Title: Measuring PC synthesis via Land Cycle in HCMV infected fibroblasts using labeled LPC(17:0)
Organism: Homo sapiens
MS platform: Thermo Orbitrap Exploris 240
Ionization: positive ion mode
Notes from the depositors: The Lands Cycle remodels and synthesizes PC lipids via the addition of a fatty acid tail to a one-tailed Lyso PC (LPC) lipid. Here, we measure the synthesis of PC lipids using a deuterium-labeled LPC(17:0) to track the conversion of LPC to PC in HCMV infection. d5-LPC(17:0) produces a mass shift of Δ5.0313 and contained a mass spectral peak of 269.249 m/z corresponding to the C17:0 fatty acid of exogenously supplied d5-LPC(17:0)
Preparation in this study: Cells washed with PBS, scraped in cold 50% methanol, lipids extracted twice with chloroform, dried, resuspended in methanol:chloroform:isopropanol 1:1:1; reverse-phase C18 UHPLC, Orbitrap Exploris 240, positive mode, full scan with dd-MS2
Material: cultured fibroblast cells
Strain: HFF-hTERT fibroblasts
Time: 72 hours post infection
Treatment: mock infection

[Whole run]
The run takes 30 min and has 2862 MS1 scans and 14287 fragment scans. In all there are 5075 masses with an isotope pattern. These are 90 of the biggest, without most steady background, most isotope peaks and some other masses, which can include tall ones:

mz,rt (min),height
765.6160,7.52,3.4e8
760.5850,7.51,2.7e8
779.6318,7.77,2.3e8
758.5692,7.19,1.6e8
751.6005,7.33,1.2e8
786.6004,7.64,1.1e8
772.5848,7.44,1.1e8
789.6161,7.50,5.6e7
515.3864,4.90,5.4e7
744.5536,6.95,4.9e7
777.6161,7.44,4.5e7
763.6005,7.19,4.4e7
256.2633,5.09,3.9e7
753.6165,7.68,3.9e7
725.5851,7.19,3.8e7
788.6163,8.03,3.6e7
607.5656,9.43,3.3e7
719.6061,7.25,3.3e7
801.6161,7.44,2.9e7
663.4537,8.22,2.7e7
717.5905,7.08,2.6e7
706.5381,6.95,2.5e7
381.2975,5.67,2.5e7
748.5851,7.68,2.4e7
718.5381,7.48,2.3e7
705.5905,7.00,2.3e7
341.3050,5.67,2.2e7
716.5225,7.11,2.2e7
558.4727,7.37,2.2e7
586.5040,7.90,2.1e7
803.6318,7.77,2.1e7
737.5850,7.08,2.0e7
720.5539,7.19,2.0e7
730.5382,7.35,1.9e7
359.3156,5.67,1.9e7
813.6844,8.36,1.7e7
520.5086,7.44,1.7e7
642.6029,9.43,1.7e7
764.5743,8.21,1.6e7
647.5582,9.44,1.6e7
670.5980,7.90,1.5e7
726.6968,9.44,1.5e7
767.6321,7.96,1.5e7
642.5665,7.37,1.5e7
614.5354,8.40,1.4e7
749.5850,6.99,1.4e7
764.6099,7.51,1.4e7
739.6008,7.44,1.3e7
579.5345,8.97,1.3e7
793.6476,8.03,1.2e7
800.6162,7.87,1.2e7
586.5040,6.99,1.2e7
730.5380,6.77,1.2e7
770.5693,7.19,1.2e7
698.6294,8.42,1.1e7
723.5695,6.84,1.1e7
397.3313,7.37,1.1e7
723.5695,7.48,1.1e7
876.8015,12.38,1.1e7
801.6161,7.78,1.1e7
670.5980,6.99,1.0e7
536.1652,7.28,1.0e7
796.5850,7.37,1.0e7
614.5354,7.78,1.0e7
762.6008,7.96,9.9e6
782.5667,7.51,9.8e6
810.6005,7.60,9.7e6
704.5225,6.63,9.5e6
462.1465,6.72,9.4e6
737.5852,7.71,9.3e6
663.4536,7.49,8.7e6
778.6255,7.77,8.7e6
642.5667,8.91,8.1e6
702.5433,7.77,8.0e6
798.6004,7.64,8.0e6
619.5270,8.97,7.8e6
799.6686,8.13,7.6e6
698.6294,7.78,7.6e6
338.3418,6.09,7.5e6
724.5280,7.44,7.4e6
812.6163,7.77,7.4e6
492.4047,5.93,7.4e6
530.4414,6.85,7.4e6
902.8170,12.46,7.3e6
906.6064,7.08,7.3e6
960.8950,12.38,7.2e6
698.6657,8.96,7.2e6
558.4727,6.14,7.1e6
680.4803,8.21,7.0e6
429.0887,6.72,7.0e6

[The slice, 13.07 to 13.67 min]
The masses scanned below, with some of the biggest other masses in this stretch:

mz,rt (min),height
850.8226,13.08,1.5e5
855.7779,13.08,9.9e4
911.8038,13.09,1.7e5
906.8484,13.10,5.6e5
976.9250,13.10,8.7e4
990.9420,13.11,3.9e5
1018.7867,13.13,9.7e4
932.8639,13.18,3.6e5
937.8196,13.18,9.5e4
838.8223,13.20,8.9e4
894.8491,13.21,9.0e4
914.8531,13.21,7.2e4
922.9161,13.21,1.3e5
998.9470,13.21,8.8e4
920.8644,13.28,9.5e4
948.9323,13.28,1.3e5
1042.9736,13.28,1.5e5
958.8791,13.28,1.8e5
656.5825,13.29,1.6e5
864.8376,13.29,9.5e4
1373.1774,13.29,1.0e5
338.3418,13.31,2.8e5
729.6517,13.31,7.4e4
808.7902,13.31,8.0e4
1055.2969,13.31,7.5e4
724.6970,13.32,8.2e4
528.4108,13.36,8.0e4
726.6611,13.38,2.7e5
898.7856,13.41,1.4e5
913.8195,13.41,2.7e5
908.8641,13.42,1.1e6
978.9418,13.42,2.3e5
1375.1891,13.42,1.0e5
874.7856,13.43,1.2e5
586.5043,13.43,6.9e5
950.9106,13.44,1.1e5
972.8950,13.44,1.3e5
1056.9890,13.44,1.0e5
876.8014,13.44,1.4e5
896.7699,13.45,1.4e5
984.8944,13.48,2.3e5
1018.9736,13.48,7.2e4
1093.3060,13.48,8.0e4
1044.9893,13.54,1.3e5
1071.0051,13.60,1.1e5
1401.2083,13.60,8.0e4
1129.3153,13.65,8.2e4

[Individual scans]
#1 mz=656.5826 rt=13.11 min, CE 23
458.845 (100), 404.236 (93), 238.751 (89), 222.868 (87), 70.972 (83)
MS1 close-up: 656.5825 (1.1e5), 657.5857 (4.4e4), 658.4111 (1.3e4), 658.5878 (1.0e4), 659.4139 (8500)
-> Tentative composition C39H78NO6+. This scan alone may not settle the call. Some main peaks are unassigned, so the spectrum may be mixed.

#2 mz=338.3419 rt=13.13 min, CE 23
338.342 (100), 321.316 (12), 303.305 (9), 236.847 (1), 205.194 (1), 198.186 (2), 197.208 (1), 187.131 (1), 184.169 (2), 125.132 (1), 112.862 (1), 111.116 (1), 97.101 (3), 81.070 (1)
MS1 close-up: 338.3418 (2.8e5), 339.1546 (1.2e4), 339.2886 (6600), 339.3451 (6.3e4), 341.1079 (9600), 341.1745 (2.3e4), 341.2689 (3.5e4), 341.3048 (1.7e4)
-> Probably FA 22:1 amide, C22H43NO, as [M+H]+.
Peak formulas, by exact mass:
- 338.342 = C22H44NO+ (precursor)
- 321.316 = C22H41O+ (loss of NH3)
- 303.305 = C22H39+ (loss of H2O + NH3)
- 198.186 = C12H24NO+
- 184.169 = C11H22NO+
- 125.132 = C9H17+
- 111.116 = C8H15+
- 97.101 = C7H13+
- 81.070 = C6H9+

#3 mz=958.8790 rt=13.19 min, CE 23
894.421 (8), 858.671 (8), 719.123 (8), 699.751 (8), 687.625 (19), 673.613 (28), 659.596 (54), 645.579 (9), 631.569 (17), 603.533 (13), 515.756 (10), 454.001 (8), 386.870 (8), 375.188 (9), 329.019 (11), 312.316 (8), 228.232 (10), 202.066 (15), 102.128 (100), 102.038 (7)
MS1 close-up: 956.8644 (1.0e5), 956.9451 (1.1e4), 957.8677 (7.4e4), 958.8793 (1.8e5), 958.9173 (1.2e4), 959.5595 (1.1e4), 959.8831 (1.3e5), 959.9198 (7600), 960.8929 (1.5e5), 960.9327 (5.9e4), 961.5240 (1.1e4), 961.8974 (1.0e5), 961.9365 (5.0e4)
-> The ion is C61H116NO6+. Class: Glycerolipids.
Peak formulas, by exact mass:
- 673.613 = C44H81O4+
- 659.596 = C43H79O4+
- 603.533 = C39H71O4+
- 228.232 = C14H30NO+

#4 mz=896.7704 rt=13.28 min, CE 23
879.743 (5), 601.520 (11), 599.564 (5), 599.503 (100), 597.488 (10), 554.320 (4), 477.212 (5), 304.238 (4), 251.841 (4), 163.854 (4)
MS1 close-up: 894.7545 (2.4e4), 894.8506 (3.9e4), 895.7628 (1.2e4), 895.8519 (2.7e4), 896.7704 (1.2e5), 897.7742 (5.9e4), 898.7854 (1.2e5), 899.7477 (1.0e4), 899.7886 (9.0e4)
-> triacylglycerol; TG 54:6; C57H98O6; [M+NH4]+.
Peak formulas, by exact mass:
- 879.743 = C57H99O6+ (loss of NH3)
- 601.520 = C39H69O4+
- 599.503 = C39H67O4+
- 597.488 = C39H65O4+

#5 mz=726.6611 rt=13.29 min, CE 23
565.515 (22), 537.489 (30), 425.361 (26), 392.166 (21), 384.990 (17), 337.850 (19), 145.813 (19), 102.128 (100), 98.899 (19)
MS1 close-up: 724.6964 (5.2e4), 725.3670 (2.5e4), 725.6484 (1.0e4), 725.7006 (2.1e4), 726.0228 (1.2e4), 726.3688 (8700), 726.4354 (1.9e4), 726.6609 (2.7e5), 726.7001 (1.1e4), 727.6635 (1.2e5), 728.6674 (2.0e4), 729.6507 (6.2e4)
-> The ion is C44H88NO6+. Class: Glycerolipids.
Peak formulas, by exact mass:
- 537.489 = C34H65O4+
- 425.361 = C26H49O4+

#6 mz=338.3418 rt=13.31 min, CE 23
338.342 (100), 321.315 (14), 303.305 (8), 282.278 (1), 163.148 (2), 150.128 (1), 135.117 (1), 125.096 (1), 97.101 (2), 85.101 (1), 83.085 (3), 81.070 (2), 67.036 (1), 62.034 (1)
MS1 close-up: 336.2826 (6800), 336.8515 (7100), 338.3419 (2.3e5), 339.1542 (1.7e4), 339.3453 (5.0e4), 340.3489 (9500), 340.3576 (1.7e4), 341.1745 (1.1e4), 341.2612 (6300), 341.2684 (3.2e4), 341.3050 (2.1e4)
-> The ion is C22H44NO+.
Peak formulas, by exact mass:
- 338.342 = C22H44NO+ (precursor)
- 321.315 = C22H41O+ (loss of NH3)
- 303.305 = C22H39+ (loss of H2O + NH3)
- 163.148 = C12H19+
- 150.128 = C10H16N+
- 135.117 = C10H15+
- 125.096 = C8H13O+
- 97.101 = C7H13+
- 85.101 = C6H13+
- 83.085 = C6H11+
- 81.070 = C6H9+

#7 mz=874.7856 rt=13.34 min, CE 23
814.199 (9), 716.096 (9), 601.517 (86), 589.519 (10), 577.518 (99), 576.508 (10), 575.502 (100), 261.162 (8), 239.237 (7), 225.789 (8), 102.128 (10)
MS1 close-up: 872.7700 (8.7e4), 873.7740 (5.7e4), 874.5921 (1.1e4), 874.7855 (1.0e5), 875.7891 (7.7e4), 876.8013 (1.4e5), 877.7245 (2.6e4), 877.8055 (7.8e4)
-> The ion is C55H104NO6+. Class: Glycerolipids.
Peak formulas, by exact mass:
- 589.519 = C38H69O4+
- 577.518 = C37H69O4+
- 575.502 = C37H67O4+
- 239.237 = C16H31O+

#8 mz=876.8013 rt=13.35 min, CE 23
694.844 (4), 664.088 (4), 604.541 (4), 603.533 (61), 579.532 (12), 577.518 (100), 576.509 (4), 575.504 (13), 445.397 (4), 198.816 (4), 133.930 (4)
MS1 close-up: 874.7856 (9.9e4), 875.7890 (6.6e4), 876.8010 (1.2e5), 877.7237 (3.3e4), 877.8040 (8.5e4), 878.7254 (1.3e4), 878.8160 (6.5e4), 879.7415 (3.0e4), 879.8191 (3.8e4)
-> Level 3: TG 52:2 | C55H102O6 | [M+NH4]+.
Peak formulas, by exact mass:
- 603.533 = C39H71O4+
- 577.518 = C37H69O4+
- 575.504 = C37H67O4+

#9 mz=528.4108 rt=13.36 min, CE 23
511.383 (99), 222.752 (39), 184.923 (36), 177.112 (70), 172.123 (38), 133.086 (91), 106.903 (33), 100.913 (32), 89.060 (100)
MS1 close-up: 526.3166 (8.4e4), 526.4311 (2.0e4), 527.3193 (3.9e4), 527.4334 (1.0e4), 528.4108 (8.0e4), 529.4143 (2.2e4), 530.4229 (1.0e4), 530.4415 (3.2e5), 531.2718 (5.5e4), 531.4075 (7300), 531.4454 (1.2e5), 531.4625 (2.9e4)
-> Tentatively CCCCCCCCCCOCCOCCOCCOCCOCCOCCOCCOCCO or a related isomer (C26H54O9, [M+NH4]+).
Peak formulas, by exact mass:
- 511.383 = C26H55O9+ (loss of NH3)
- 177.112 = C8H17O4+
- 133.086 = C6H13O3+
- 89.060 = C4H9O2+

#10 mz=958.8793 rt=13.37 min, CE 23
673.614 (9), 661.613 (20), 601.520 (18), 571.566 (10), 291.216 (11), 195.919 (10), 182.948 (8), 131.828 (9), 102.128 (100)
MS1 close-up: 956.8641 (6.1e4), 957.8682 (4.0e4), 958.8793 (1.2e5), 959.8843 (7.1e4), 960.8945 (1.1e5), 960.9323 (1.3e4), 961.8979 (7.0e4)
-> The ion is C61H116NO6+. Class: Glycerolipids.
Peak formulas, by exact mass:
- 673.614 = C44H81O4+
- 661.613 = C43H81O4+
- 601.520 = C39H69O4+
- 571.566 = C36H75O4+
- 291.216 = C15H31O5+

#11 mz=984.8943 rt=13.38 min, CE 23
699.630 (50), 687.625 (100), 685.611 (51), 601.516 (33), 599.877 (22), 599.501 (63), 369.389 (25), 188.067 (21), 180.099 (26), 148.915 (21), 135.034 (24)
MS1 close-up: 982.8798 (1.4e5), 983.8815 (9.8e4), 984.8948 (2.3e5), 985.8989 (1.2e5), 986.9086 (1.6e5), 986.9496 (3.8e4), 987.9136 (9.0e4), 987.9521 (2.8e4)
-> Lipid: TG 60:4 (C63H114O6, [M+NH4]+).
Peak formulas, by exact mass:
- 699.630 = C46H83O4+
- 685.611 = C45H81O4+

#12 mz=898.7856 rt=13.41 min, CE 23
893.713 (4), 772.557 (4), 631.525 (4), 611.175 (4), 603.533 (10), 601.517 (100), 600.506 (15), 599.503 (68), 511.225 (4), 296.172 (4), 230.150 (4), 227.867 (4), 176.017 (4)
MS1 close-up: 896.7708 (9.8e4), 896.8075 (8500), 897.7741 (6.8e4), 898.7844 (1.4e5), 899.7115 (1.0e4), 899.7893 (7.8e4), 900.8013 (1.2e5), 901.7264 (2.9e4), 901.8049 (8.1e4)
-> Lipid: TG 54:5 (C57H100O6, [M+NH4]+).
Peak formulas, by exact mass:
- 603.533 = C39H71O4+
- 601.517 = C39H69O4+
- 599.503 = C39H67O4+

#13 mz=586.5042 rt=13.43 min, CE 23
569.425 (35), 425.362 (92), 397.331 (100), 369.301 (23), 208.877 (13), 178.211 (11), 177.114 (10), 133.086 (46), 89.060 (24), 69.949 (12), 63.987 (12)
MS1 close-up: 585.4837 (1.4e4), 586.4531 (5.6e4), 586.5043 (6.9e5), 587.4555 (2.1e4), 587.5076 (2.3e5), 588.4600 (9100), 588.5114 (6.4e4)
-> Tentative composition C34H68NO6+.
Peak formulas, by exact mass:
- 425.362 = C26H49O4+
- 397.331 = C24H45O4+

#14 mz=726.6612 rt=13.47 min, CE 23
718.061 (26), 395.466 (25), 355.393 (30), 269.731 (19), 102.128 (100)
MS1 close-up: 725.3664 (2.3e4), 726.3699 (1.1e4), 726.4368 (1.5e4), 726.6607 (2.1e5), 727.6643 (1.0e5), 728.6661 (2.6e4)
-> The ion is C44H88NO6+.
Peak formulas, by exact mass:
- 355.393 = C24H51O+

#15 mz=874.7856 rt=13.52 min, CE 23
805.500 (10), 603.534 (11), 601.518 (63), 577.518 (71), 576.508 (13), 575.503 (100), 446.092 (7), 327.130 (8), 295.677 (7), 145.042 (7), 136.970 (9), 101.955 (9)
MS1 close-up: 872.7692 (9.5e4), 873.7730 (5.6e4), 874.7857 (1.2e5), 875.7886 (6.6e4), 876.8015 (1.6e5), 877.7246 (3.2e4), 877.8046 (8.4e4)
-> [M+NH4]+ of TG 52:3, C55H100O6 (rule-based lipid annotation).
Peak formulas, by exact mass:
- 603.534 = C39H71O4+
- 601.518 = C39H69O4+
- 577.518 = C37H69O4+
- 575.503 = C37H67O4+

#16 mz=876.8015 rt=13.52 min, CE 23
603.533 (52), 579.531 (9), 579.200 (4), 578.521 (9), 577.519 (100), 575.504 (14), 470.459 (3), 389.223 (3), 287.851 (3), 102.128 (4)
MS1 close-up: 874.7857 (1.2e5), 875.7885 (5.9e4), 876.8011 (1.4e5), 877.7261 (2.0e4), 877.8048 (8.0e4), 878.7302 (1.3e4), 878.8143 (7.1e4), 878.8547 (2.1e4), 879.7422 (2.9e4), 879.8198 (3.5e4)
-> [M+NH4]+ of TG 52:2, C55H102O6 (rule-based lipid annotation). Only the total of carbons and double bonds is known.
Peak formulas, by exact mass:
- 603.533 = C39H71O4+
- 577.519 = C37H69O4+
- 575.504 = C37H67O4+

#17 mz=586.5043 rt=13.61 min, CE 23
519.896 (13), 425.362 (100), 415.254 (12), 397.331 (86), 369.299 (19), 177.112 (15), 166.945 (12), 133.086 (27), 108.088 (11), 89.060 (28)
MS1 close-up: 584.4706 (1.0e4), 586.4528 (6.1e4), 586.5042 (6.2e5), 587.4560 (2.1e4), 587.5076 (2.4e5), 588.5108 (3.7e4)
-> Tentative composition C34H68NO6+.
Peak formulas, by exact mass:
- 425.362 = C26H49O4+
- 397.331 = C24H45O4+
- 369.299 = C22H41O4+

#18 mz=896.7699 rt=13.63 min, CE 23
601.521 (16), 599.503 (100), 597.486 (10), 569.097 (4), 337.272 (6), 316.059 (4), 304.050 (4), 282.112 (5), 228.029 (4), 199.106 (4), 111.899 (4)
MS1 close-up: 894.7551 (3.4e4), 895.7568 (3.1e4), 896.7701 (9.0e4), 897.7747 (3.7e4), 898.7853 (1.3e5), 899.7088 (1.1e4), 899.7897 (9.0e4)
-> Likely formula C57H98O6 ([M+NH4]+, ion C57H102NO6+). Class: Glycerolipids.
Peak formulas, by exact mass:
- 601.521 = C39H69O4+
- 599.503 = C39H67O4+
- 282.112 = C17H16NO3+

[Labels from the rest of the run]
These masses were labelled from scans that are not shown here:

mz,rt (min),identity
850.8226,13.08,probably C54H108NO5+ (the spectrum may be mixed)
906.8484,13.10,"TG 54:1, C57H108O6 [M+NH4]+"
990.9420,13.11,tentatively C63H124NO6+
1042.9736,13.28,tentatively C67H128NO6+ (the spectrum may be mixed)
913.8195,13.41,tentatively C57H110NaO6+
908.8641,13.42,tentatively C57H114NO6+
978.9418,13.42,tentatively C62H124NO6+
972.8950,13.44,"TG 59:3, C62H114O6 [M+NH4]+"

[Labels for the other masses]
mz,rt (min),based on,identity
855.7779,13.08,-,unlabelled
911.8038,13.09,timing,probably [M+Na]+ of the molecule that gives 906.8484 (TG 54:1)
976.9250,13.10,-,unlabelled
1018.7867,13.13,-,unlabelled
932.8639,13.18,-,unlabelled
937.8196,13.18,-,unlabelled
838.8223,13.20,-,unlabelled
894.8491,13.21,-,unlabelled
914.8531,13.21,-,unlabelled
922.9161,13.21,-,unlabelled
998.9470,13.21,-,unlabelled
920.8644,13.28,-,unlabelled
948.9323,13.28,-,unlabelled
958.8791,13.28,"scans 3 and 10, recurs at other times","C61H116NO6+ (perhaps background, or a peak's tail)"
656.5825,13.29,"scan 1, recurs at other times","tentatively C39H78NO6+ (the spectrum may be mixed) (perhaps background, or a peak's tail)"
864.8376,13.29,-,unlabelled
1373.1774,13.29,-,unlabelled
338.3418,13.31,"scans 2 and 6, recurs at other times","likely FA 22:1 amide, C22H43NO [M+H]+, usually a lab contaminant (perhaps background, or a peak's tail)"
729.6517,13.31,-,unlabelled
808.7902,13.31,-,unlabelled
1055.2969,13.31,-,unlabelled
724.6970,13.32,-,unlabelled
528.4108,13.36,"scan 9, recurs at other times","tentatively CCCCCCCCCCOCCOCCOCCOCCOCCOCCOCCOCCO or an isomer, C26H54O9 [M+NH4]+, usually a lab contaminant (perhaps background, or a peak's tail)"
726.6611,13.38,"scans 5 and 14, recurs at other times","C44H88NO6+ (perhaps background, or a peak's tail)"
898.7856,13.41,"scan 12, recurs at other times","TG 54:5, C57H100O6 [M+NH4]+ (perhaps background, or a peak's tail)"
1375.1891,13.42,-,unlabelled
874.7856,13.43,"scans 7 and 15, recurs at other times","TG 52:3, C55H100O6 [M+NH4]+ (perhaps background, or a peak's tail)"
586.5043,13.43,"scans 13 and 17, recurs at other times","tentatively C34H68NO6+ (perhaps background, or a peak's tail)"
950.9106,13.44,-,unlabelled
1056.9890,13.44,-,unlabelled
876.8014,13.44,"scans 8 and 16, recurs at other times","TG 52:2, C55H102O6 [M+NH4]+ (perhaps background, or a peak's tail)"
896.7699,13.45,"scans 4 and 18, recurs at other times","TG 54:6, C57H98O6 [M+NH4]+ (perhaps background, or a peak's tail)"
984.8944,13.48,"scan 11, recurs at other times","TG 60:4, C63H114O6 [M+NH4]+ (perhaps background, or a peak's tail)"
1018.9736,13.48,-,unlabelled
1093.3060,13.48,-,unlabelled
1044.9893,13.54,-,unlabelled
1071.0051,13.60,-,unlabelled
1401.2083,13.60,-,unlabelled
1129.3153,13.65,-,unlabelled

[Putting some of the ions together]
- At 13.10 min, 2 masses probably come from one molecule, TG 54:1 (C57H108O6): 906.8484 [M+NH4]+ and 911.8038 [M+Na]+.